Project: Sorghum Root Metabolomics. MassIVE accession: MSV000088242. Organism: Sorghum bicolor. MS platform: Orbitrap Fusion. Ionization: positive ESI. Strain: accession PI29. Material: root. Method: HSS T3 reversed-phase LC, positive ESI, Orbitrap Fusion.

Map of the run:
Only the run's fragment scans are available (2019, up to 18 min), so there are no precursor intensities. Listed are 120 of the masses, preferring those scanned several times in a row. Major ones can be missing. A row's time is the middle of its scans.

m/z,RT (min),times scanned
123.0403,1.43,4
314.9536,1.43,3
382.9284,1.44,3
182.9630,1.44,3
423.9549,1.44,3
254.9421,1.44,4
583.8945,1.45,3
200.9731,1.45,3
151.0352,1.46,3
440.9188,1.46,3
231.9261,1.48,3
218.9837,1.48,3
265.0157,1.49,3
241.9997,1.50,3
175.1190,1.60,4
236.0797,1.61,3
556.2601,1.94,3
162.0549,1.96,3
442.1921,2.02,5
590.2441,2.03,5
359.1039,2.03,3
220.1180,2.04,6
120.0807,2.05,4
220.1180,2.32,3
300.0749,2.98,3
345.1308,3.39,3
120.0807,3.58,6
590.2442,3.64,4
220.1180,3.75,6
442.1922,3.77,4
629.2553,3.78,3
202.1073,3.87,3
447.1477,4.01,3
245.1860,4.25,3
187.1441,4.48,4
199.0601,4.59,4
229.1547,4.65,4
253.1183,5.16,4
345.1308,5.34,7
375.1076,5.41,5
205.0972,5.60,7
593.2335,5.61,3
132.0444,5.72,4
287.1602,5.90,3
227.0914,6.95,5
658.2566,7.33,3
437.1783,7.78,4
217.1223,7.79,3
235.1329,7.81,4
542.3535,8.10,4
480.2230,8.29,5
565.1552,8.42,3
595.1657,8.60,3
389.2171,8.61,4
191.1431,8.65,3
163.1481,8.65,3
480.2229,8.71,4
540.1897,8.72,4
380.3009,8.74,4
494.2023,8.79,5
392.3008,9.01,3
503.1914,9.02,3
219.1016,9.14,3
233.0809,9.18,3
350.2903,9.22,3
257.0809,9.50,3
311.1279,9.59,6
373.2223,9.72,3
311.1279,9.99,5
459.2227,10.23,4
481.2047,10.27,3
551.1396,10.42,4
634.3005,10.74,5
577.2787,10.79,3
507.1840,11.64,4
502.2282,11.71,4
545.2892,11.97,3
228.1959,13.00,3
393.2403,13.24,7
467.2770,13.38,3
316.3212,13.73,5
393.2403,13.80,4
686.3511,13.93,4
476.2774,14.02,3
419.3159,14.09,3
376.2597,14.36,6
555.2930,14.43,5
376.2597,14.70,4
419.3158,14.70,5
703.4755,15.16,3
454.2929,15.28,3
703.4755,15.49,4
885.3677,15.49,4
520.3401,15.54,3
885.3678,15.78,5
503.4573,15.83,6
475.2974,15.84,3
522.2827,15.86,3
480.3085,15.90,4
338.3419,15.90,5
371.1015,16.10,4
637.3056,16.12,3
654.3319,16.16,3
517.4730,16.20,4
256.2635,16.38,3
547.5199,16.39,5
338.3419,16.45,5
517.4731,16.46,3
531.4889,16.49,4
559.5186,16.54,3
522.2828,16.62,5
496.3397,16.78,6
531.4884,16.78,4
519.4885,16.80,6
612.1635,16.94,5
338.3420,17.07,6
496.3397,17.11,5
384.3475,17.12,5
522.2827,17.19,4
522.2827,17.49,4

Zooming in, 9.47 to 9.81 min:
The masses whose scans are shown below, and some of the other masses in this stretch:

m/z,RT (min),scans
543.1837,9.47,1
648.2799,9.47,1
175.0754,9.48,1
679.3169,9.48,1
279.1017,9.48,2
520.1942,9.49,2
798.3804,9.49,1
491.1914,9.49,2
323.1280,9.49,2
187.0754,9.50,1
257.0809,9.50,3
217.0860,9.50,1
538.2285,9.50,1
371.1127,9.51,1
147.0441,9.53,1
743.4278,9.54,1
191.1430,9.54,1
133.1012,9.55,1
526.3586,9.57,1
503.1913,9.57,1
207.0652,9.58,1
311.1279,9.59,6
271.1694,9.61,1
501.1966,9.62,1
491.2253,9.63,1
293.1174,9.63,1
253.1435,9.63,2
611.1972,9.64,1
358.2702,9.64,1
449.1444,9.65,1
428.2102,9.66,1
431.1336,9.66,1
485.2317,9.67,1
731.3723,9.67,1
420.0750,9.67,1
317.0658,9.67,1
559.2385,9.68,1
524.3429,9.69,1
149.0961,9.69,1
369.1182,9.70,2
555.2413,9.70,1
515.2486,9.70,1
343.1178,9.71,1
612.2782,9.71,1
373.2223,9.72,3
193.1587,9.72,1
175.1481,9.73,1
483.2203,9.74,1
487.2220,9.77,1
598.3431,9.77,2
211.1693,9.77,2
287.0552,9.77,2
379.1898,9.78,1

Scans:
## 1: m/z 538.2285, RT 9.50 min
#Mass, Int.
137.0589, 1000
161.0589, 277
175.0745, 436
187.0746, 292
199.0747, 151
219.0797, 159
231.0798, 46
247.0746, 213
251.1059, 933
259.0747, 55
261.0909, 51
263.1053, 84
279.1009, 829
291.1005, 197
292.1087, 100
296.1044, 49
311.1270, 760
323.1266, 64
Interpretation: Level 3: C26H32O11 | [M+NH4]+ | Dehydrodiconiferyl alcohol 4-O-beta-D-glucopyranoside or isomer | COc1cc(C2Oc3c(OC)cc(C=CCO)cc3C2CO)ccc1OC1OC(CO)C(O)C(O)C1O. (2-arylbenzofuran flavonoids).
Assigned peaks:
  137.0589 C8H9O2+
  161.0589 C10H9O2+
  175.0745 C11H11O2+
  187.0746 C12H11O2+
  199.0747 C13H11O2+
  219.0797 C16H11O+
  231.0798 C17H11O+
  247.0746 C17H11O2+
  251.1059 C17H15O2+
  259.0747 C18H11O2+
  261.0909 C18H13O2+
  279.1009 C18H15O3+
  291.1005 C19H15O3+
  292.1087 C19H16O3+•
  311.1270 C19H19O4+

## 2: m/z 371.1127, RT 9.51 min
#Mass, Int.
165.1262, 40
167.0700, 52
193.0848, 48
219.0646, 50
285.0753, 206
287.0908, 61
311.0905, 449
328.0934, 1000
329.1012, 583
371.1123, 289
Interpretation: The ion is C20H19O7+. Estimated probability 0.98.
Assigned peaks:
  167.0700 C9H11O3+
  193.0848 C11H13O3+
  219.0646 C12H11O4+
  285.0753 C16H13O5+ (C4H6O2 lost)
  287.0908 C16H15O5+ (C4H4O2 lost)
  311.0905 C18H15O5+ (C2H4O2 lost)
  328.0934 C18H16O6+•
  329.1012 C18H17O6+ (C2H2O lost)
  371.1123 C20H19O7+ (precursor)

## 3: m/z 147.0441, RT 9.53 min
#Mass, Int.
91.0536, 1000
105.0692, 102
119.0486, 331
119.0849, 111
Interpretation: The ion is C9H7O2+. May be an in-source fragment. Estimated probability 1.00.
Assigned peaks:
  91.0536 C7H7+ (C2O2 lost)
  119.0486 C8H7O+ (CO lost)

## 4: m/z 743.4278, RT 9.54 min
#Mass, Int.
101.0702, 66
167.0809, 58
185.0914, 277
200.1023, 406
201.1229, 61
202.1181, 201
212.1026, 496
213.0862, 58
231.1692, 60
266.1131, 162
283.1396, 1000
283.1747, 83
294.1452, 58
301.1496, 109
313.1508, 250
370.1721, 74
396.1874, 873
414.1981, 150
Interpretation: Low-mass fragments fit 167.0809 C8H11N2O2+, 101.0702 C4H9N2O+. No confident formula. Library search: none.

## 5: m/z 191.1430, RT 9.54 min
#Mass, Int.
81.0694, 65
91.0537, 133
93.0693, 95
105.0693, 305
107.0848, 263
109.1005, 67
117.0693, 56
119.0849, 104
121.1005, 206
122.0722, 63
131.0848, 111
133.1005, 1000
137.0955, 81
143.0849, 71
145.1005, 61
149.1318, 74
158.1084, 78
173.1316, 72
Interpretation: The ion is C13H19O+. Estimated probability 1.00.
Assigned peaks:
  81.0694 C6H9+
  91.0537 C7H7+
  93.0693 C7H9+ (C6H10O lost)
  105.0693 C8H9+ (C5H10O lost)
  107.0848 C8H11+ (C5H8O lost)
  109.1005 C8H13+ (C5H6O lost)
  117.0693 C9H9+ (C4H10O lost)
  119.0849 C9H11+ (C4H8O lost)
  121.1005 C9H13+ (C4H6O lost)
  131.0848 C10H11+ (C3H8O lost)
  133.1005 C10H13+ (C3H6O lost)
  137.0955 C9H13O+ (C4H6 lost)
  143.0849 C11H11+
  145.1005 C11H13+ (C2H6O lost)
  149.1318 C11H17+ (C2H2O lost)
  173.1316 C13H17+ (H2O lost)

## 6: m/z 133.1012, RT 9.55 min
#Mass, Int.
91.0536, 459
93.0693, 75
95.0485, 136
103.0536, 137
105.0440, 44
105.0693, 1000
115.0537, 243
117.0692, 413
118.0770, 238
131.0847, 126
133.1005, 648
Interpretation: The ion is C10H13+. Estimated probability 1.00. Class: Benzene and substituted derivatives.
Assigned peaks:
  91.0536 C7H7+ (C3H6 lost)
  93.0693 C7H9+ (C3H4 lost)
  103.0536 C8H7+ (C2H6 lost)
  105.0693 C8H9+ (C2H4 lost)
  117.0692 C9H9+ (CH4 lost)
  118.0770 C9H10+•
  133.1005 C10H13+ (precursor)

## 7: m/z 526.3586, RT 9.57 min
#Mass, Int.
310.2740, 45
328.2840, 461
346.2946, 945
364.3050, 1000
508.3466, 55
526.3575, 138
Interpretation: C25H52NO10+; most likely C25H51NO10 as [M+H]+. No structure assigned. Estimated probability 0.93. Class: Fatty Acyls.
Assigned peaks:
  328.2840 C19H38NO3+
  346.2946 C19H40NO4+
  364.3050 C19H42NO5+
  508.3466 C25H50NO9+ (H2O lost)
  526.3575 C25H52NO10+ (precursor)

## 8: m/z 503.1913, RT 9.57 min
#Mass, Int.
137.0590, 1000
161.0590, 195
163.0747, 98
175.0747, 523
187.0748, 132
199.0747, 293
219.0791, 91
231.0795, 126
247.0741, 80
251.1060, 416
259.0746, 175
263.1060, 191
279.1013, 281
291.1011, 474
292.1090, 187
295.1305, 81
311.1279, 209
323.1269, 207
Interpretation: Comes out with scan 1, and together they fit one molecule, C26H32O11, as [M+NH4]+ there and [M+H-H2O]+ here. The ion is then C26H31O10+.
Assigned peaks:
  137.0590 C8H9O2+
  161.0590 C10H9O2+
  163.0747 C10H11O2+
  175.0747 C11H11O2+
  187.0748 C12H11O2+
  199.0747 C13H11O2+
  219.0791 C16H11O+
  231.0795 C17H11O+
  247.0741 C17H11O2+
  251.1060 C17H15O2+
  259.0746 C18H11O2+
  263.1060 C18H15O2+
  279.1013 C18H15O3+
  291.1011 C19H15O3+
  292.1090 C19H16O3+•
  323.1269 C20H19O4+

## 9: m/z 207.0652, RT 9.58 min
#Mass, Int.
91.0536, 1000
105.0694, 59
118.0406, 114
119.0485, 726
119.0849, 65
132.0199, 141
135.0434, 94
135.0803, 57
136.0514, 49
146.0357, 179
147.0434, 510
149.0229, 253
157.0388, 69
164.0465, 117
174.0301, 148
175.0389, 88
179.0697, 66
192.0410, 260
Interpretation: The ion is C11H11O4+. Estimated probability 1.00.
Assigned peaks:
  91.0536 C7H7+
  105.0694 C8H9+
  118.0406 C8H6O+•
  119.0485 C8H7O+ (C3H4O3 lost)
  119.0849 C9H11+ (C2O4 lost)
  135.0434 C8H7O2+ (C3H4O2 lost)
  135.0803 C9H11O+ (C2O3 lost)
  146.0357 C9H6O2+•
  147.0434 C9H7O2+ (C2H4O2 lost)
  149.0229 C8H5O3+ (C3H6O lost)
  164.0465 C9H8O3+•
  174.0301 C10H6O3+•
  175.0389 C10H7O3+ (CH4O lost)
  179.0697 C10H11O3+ (CO lost)
  192.0410 C10H8O4+•

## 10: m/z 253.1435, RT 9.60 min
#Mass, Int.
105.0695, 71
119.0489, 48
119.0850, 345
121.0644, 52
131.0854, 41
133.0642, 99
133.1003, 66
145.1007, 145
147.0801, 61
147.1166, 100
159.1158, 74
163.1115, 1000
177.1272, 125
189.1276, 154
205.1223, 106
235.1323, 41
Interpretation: The ion is C14H21O4+. Estimated probability 1.00.
Assigned peaks:
  105.0695 C8H9+
  119.0489 C8H7O+
  119.0850 C9H11+
  121.0644 C8H9O+
  131.0854 C10H11+
  133.0642 C9H9O+
  133.1003 C10H13+
  145.1007 C11H13+
  147.0801 C10H11O+
  147.1166 C11H15+
  159.1158 C12H15+ (C2H6O4 lost)
  163.1115 C11H15O+ (C3H6O3 lost)
  177.1272 C12H17O+ (C2H4O3 lost)
  205.1223 C13H17O2+ (CH4O2 lost)
  235.1323 C14H19O3+ (H2O lost)

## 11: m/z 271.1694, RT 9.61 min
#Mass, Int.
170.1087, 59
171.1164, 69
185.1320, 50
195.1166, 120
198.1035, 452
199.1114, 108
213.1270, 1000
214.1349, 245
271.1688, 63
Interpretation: The ion is C18H23O2+. Estimated probability 1.00.
Assigned peaks:
  171.1164 C13H15+
  185.1320 C14H17+ (C4H6O2 lost)
  195.1166 C15H15+ (C3H8O2 lost)
  198.1035 C14H14O+•
  199.1114 C14H15O+ (C4H8O lost)
  213.1270 C15H17O+ (C3H6O lost)
  214.1349 C15H18O+•
  271.1688 C18H23O2+ (precursor)

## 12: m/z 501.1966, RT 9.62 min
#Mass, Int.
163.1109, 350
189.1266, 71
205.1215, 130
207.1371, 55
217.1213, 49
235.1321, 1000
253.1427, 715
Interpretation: The ion is C23H33O12+. Estimated probability 0.97.
Assigned peaks:
  163.1109 C11H15O+
  189.1266 C13H17O+
  205.1215 C13H17O2+
  207.1371 C13H19O2+
  217.1213 C14H17O2+
  235.1321 C14H19O3+
  253.1427 C14H21O4+

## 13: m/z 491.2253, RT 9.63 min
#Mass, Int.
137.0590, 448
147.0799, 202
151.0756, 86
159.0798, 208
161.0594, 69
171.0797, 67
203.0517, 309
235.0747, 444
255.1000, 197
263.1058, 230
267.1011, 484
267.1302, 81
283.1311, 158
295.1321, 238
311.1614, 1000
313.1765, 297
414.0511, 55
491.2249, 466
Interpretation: C24H36NaO9+; most likely C24H36O9 as [M+Na]+. No structure assigned. Estimated probability 0.84.
Assigned peaks:
  137.0590 C8H9O2+
  147.0799 C10H11O+
  151.0756 C9H11O2+
  159.0798 C11H11O+
  161.0594 C10H9O2+
  171.0797 C12H11O+
  203.0517 C6H12NaO6+
  235.0747 C16H11O2+
  255.1000 C16H15O3+
  263.1058 C18H15O2+
  267.1011 C17H15O3+
  313.1765 C18H26NaO3+
  491.2249 C24H36NaO9+ (precursor)

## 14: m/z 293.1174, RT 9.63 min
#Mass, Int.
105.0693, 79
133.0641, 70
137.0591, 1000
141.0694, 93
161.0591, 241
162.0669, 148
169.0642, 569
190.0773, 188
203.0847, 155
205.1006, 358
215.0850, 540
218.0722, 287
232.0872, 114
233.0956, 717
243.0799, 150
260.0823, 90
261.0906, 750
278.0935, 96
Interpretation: The ion is C19H17O3+. Estimated probability 1.00.
Assigned peaks:
  105.0693 C8H9+
  133.0641 C9H9O+
  137.0591 C8H9O2+
  141.0694 C11H9+
  161.0591 C10H9O2+
  162.0669 C10H10O2+•
  169.0642 C12H9O+
  190.0773 C15H10+•
  203.0847 C16H11+ (C3H6O3 lost)
  205.1006 C16H13+ (C3H4O3 lost)
  215.0850 C17H11+ (C2H6O3 lost)
  218.0722 C16H10O+•
  232.0872 C17H12O+•
  233.0956 C17H13O+ (C2H4O2 lost)
  243.0799 C18H11O+
  261.0906 C18H13O2+ (CH4O lost)

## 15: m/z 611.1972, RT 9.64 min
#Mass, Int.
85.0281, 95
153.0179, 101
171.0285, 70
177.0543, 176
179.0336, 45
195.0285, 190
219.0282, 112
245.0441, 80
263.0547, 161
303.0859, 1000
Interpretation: Neutral formula C28H34O15 ([M+H]+); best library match Hesperidin, SMILES COc1ccc(C2CC(=O)c3c(O)cc(OC4OC(COC5OC(C)C(O)C(O)C5O)C(O)C(O)C4O)cc3O2)cc1O. Ambiguous: Neohesperidin (COc1ccc(C2CC(=O)c3c(O)cc(OC4OC(CO)C(O)C(O)C4OC4OC(C)C(O)C(O)C4O)cc3O2)cc1O) fits too. Class: Phenylpropanoids and polyketides > Flavonoids.
Assigned peaks:
  85.0281 C4H5O2+
  153.0179 C7H5O4+
  177.0543 C10H9O3+
  179.0336 C9H7O4+
  195.0285 C9H7O5+
  219.0282 C11H7O5+
  245.0441 C13H9O5+
  263.0547 C13H11O6+
  303.0859 C16H15O6+

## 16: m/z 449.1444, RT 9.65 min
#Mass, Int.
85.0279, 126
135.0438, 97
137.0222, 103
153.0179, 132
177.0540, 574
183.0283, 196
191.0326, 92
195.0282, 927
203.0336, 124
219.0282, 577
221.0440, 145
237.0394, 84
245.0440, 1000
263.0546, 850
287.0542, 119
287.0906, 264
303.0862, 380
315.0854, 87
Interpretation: C22H25O10+; most likely C22H24O10 as [M+H]+. No structure assigned. Estimated probability 0.97. Class: Flavonoids.
Assigned peaks:
  85.0279 C4H5O2+
  135.0438 C8H7O2+
  137.0222 C7H5O3+
  153.0179 C7H5O4+
  177.0540 C10H9O3+
  183.0283 C8H7O5+
  191.0326 C10H7O4+
  195.0282 C9H7O5+
  203.0336 C11H7O4+
  219.0282 C11H7O5+
  221.0440 C11H9O5+
  245.0440 C13H9O5+
  263.0546 C13H11O6+
  287.0542 C15H11O6+
  287.0906 C16H15O5+
  315.0854 C17H15O6+

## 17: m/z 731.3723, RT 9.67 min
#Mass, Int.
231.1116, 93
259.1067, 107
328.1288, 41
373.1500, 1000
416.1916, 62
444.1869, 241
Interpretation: C34H51N8O10+; most likely C34H50N8O10 as [M+H]+. No structure assigned. Estimated probability 0.75.
Assigned peaks:
  231.1116 C13H15N2O2+
  259.1067 C14H15N2O3+
  328.1288 C18H14N7+
  416.1916 C20H26N5O5+
Chance of each structure for C34H50N8O10 [M+H]+:
  CC(NC(=O)C(C)NC(=O)C(CC(N)=O)NC(=O)C(Cc1ccccc1)NC(=O)C1CCC(=O)N1)C(=O)NC(C(=O)NC(C(=O)O)C(C)C)C(C)C (in silico) 0.11
  not listed 0.89

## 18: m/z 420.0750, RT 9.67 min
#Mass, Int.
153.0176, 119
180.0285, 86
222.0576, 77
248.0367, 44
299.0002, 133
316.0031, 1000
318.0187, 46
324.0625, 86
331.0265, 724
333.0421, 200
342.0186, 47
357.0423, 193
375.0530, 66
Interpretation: The ion is C19H18NO8S+. Estimated probability 0.97.
Assigned peaks:
  153.0176 C7H5O4+
  180.0285 C8H6NO4+
  222.0576 C11H12NO2S+
  248.0367 C12H10NO3S+
  316.0031 C15H8O6S+•
  331.0265 C16H11O6S+ (C3H7NO2 lost)
  333.0421 C16H13O6S+ (C3H5NO2 lost)

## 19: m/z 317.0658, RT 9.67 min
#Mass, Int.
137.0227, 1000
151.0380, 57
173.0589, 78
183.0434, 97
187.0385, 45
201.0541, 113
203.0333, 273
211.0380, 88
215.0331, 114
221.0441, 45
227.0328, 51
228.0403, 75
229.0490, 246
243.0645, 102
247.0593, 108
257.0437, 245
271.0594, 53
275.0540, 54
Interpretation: The ion is C16H13O7+. Estimated probability 1.00.
Assigned peaks:
  137.0227 C7H5O3+
  151.0380 C8H7O3+
  173.0589 C11H9O2+
  183.0434 C12H7O2+
  187.0385 C11H7O3+
  201.0541 C12H9O3+
  203.0333 C11H7O4+
  211.0380 C13H7O3+
  215.0331 C12H7O4+
  221.0441 C11H9O5+ (C5H4O2 lost)
  227.0328 C13H7O4+ (C3H6O3 lost)
  229.0490 C13H9O4+ (C3H4O3 lost)
  243.0645 C14H11O4+ (C2H2O3 lost)
  247.0593 C13H11O5+ (C3H2O2 lost)
  257.0437 C14H9O5+ (C2H4O2 lost)
  271.0594 C15H11O5+ (CH2O2 lost)
  275.0540 C14H11O6+ (C2H2O lost)

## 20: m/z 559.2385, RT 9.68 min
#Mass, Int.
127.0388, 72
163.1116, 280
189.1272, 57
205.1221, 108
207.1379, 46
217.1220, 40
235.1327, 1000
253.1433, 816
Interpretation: The ion is C26H39O13+. Estimated probability 0.99.
Assigned peaks:
  127.0388 C6H7O3+
  163.1116 C11H15O+
  189.1272 C13H17O+
  205.1221 C13H17O2+
  207.1379 C13H19O2+
  217.1220 C14H17O2+
  235.1327 C14H19O3+
  253.1433 C14H21O4+

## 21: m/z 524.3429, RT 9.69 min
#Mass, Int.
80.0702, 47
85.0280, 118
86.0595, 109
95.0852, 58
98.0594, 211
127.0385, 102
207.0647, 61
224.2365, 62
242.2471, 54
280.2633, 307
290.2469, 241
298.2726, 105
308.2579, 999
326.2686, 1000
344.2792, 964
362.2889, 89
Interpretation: C25H50NO10+; most likely C25H49NO10 as [M+H]+. No structure assigned.

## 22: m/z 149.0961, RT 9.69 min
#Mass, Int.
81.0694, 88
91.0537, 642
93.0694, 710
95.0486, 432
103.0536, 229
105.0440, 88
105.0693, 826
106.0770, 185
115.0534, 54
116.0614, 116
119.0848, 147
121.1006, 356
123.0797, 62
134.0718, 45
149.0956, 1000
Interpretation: The ion is C10H13O+. Estimated probability 1.00.
Assigned peaks:
  81.0694 C6H9+ (C4H4O lost)
  91.0537 C7H7+ (C3H6O lost)
  93.0694 C7H9+ (C3H4O lost)
  95.0486 C6H7O+ (C4H6 lost)
  103.0536 C8H7+ (C2H6O lost)
  105.0693 C8H9+ (C2H4O lost)
  106.0770 C8H10+•
  115.0534 C9H7+
  116.0614 C9H8+•
  119.0848 C9H11+ (CH2O lost)
  121.1006 C9H13+ (CO lost)
  123.0797 C8H11O+ (C2H2 lost)
  149.0956 C10H13O+ (precursor)

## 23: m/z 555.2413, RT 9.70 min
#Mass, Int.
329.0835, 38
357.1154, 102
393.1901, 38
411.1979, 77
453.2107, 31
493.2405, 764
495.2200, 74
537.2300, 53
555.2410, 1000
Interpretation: C25H40NaO12+; most likely C25H40O12 as [M+Na]+. No structure assigned.

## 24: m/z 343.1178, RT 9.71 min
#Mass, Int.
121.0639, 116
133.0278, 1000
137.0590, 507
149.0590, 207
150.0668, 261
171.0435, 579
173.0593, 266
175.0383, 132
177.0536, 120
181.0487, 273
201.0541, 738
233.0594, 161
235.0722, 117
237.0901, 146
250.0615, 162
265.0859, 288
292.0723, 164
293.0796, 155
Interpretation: C19H19O6+; most likely C19H18O6 as [M+H]+. No structure assigned. Estimated probability 0.97.
Assigned peaks:
  121.0639 C8H9O+
  133.0278 C8H5O2+
  137.0590 C8H9O2+
  149.0590 C9H9O2+
  150.0668 C9H10O2+•
  171.0435 C11H7O2+
  173.0593 C11H9O2+
  175.0383 C10H7O3+
  177.0536 C10H9O3+
  181.0487 C9H9O4+
  201.0541 C12H9O3+
  233.0594 C16H9O2+
  237.0901 C16H13O2+
  250.0615 C16H10O3+•
  292.0723 C18H12O4+•
  293.0796 C18H13O4+

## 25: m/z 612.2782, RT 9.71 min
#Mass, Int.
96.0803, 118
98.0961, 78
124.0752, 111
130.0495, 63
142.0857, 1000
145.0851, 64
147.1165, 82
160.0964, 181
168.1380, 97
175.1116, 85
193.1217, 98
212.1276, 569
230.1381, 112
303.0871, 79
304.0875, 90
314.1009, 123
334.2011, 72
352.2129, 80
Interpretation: Low-mass fragments fit 168.1380 C10H18NO+, 160.0964 C7H14NO3+, 147.1165 C11H15+, 145.0851 C7H13O3+, 142.0857 C7H12NO2+, 130.0495 C5H8NO3+, 124.0752 C7H10NO+, 98.0961 C6H12N+, 96.0803 C6H10N+. No confident formula. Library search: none.

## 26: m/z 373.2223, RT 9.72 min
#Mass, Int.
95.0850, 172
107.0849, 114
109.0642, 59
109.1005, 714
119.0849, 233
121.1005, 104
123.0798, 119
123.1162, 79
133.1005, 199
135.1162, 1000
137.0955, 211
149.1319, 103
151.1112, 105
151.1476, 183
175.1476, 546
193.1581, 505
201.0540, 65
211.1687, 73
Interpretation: C19H33O7+; most likely C19H32O7 as [M+H]+. No structure assigned. Estimated probability 0.97. Class: Fatty Acyls.
Assigned peaks:
  95.0850 C7H11+
  107.0849 C8H11+
  109.0642 C7H9O+
  109.1005 C8H13+
  119.0849 C9H11+
  121.1005 C9H13+
  123.0798 C8H11O+
  123.1162 C9H15+
  133.1005 C10H13+
  135.1162 C10H15+
  137.0955 C9H13O+
  149.1319 C11H17+
  151.1112 C10H15O+
  151.1476 C11H19+
  175.1476 C13H19+
  193.1581 C13H21O+
  201.0540 C12H9O3+
  211.1687 C13H23O2+
Chance of each structure for C19H32O7 [M+H]+:
  CC1=CC(=O)CC(C)(C)C1CCC(C)OC1OC(CO)C(O)C(O)C1O 0.12
  not listed 0.88

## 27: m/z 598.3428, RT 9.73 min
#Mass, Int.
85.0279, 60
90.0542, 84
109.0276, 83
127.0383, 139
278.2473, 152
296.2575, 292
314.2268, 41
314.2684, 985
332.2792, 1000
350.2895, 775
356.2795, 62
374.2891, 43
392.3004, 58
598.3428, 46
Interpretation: C27H52NO13+; most likely C27H51NO13 as [M+H]+. No structure assigned. Estimated probability 0.81.
Assigned peaks:
  85.0279 C4H5O2+
  90.0542 C3H8NO2+
  109.0276 C6H5O2+
  127.0383 C6H7O3+
  278.2473 C18H32NO+
  296.2575 C18H34NO2+
  314.2684 C18H36NO3+
  350.2895 C18H40NO5+
  374.2891 C20H40NO5+
  598.3428 C27H52NO13+ (precursor)

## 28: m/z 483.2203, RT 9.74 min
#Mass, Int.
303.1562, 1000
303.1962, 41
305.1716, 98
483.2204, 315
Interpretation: C22H36NaO10+; most likely C22H36O10 as [M+Na]+. No structure assigned. This scan alone may not settle the call. Estimated probability 0.91.
Assigned peaks:
  303.1562 C16H24NaO4+
  305.1716 C16H26NaO4+
  483.2204 C22H36NaO10+ (precursor)

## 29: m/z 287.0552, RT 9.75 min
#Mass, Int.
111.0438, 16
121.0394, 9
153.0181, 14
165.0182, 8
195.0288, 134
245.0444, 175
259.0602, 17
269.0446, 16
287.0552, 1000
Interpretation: The ion is C15H11O6+.

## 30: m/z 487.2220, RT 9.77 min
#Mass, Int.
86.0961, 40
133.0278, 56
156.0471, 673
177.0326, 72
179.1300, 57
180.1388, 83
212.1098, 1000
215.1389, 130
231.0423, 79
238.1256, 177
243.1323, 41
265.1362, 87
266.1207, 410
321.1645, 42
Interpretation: Candidate ion formulas, none certain: C21H35N4O7S+, score 0.09. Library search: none.

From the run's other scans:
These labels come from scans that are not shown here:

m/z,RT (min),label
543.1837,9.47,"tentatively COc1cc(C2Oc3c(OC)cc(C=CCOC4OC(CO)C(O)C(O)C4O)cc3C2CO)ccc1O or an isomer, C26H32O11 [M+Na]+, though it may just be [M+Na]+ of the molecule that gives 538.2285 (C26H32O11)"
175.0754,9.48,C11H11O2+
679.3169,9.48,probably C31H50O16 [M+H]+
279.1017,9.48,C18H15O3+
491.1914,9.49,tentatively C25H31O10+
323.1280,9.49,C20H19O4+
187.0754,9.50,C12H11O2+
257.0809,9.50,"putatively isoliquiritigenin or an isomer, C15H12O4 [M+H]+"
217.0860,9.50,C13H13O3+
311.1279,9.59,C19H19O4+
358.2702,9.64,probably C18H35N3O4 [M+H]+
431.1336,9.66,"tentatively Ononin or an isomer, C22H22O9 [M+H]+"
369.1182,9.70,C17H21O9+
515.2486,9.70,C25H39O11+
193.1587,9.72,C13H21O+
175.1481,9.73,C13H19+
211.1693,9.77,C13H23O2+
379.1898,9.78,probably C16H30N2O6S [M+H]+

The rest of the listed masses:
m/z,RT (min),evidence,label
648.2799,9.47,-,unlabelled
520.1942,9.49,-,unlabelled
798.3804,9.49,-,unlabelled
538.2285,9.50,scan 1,"tentatively Dehydrodiconiferyl alcohol 4-O-beta-D-glucopyranoside or an isomer, C26H32O11 [M+NH4]+"
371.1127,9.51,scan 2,C20H19O7+
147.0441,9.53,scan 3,C9H7O2+
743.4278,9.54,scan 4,unlabelled
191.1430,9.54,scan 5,C13H19O+
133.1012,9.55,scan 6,C10H13+
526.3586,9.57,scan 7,probably C25H51NO10 [M+H]+
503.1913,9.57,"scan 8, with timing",probably [M+H-H2O]+ of the molecule that gives 538.2285 (C26H32O11)
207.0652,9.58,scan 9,C11H11O4+
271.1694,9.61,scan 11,C18H23O2+
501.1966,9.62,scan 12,C23H33O12+
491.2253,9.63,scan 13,probably C24H36O9 [M+Na]+
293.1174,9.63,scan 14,C19H17O3+
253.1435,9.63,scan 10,C14H21O4+
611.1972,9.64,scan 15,"putatively Hesperidin or an isomer, C28H34O15 [M+H]+"
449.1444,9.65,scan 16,probably C22H24O10 [M+H]+
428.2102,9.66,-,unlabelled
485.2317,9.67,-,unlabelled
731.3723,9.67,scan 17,probably C34H50N8O10 [M+H]+
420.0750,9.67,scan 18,C19H18NO8S+
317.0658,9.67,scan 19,C16H13O7+
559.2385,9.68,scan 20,C26H39O13+
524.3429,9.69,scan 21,probably C25H49NO10 [M+H]+
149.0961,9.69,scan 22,C10H13O+
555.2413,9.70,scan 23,probably C25H40O12 [M+Na]+
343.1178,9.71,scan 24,probably C19H18O6 [M+H]+
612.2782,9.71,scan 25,unlabelled
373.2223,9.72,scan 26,probably C19H32O7 [M+H]+
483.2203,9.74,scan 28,probably C22H36O10 [M+Na]+
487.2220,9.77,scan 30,unlabelled
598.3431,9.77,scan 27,probably C27H51NO13 [M+H]+
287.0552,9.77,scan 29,probably C15H11O6+

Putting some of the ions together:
- At 9.50 min, 2 masses probably come from one molecule, tentatively Dehydrodiconiferyl alcohol 4-O-beta-D-glucopyranoside or an isomer (C26H32O11): 538.2285 [M+NH4]+ and 503.1913 [M+H-H2O]+.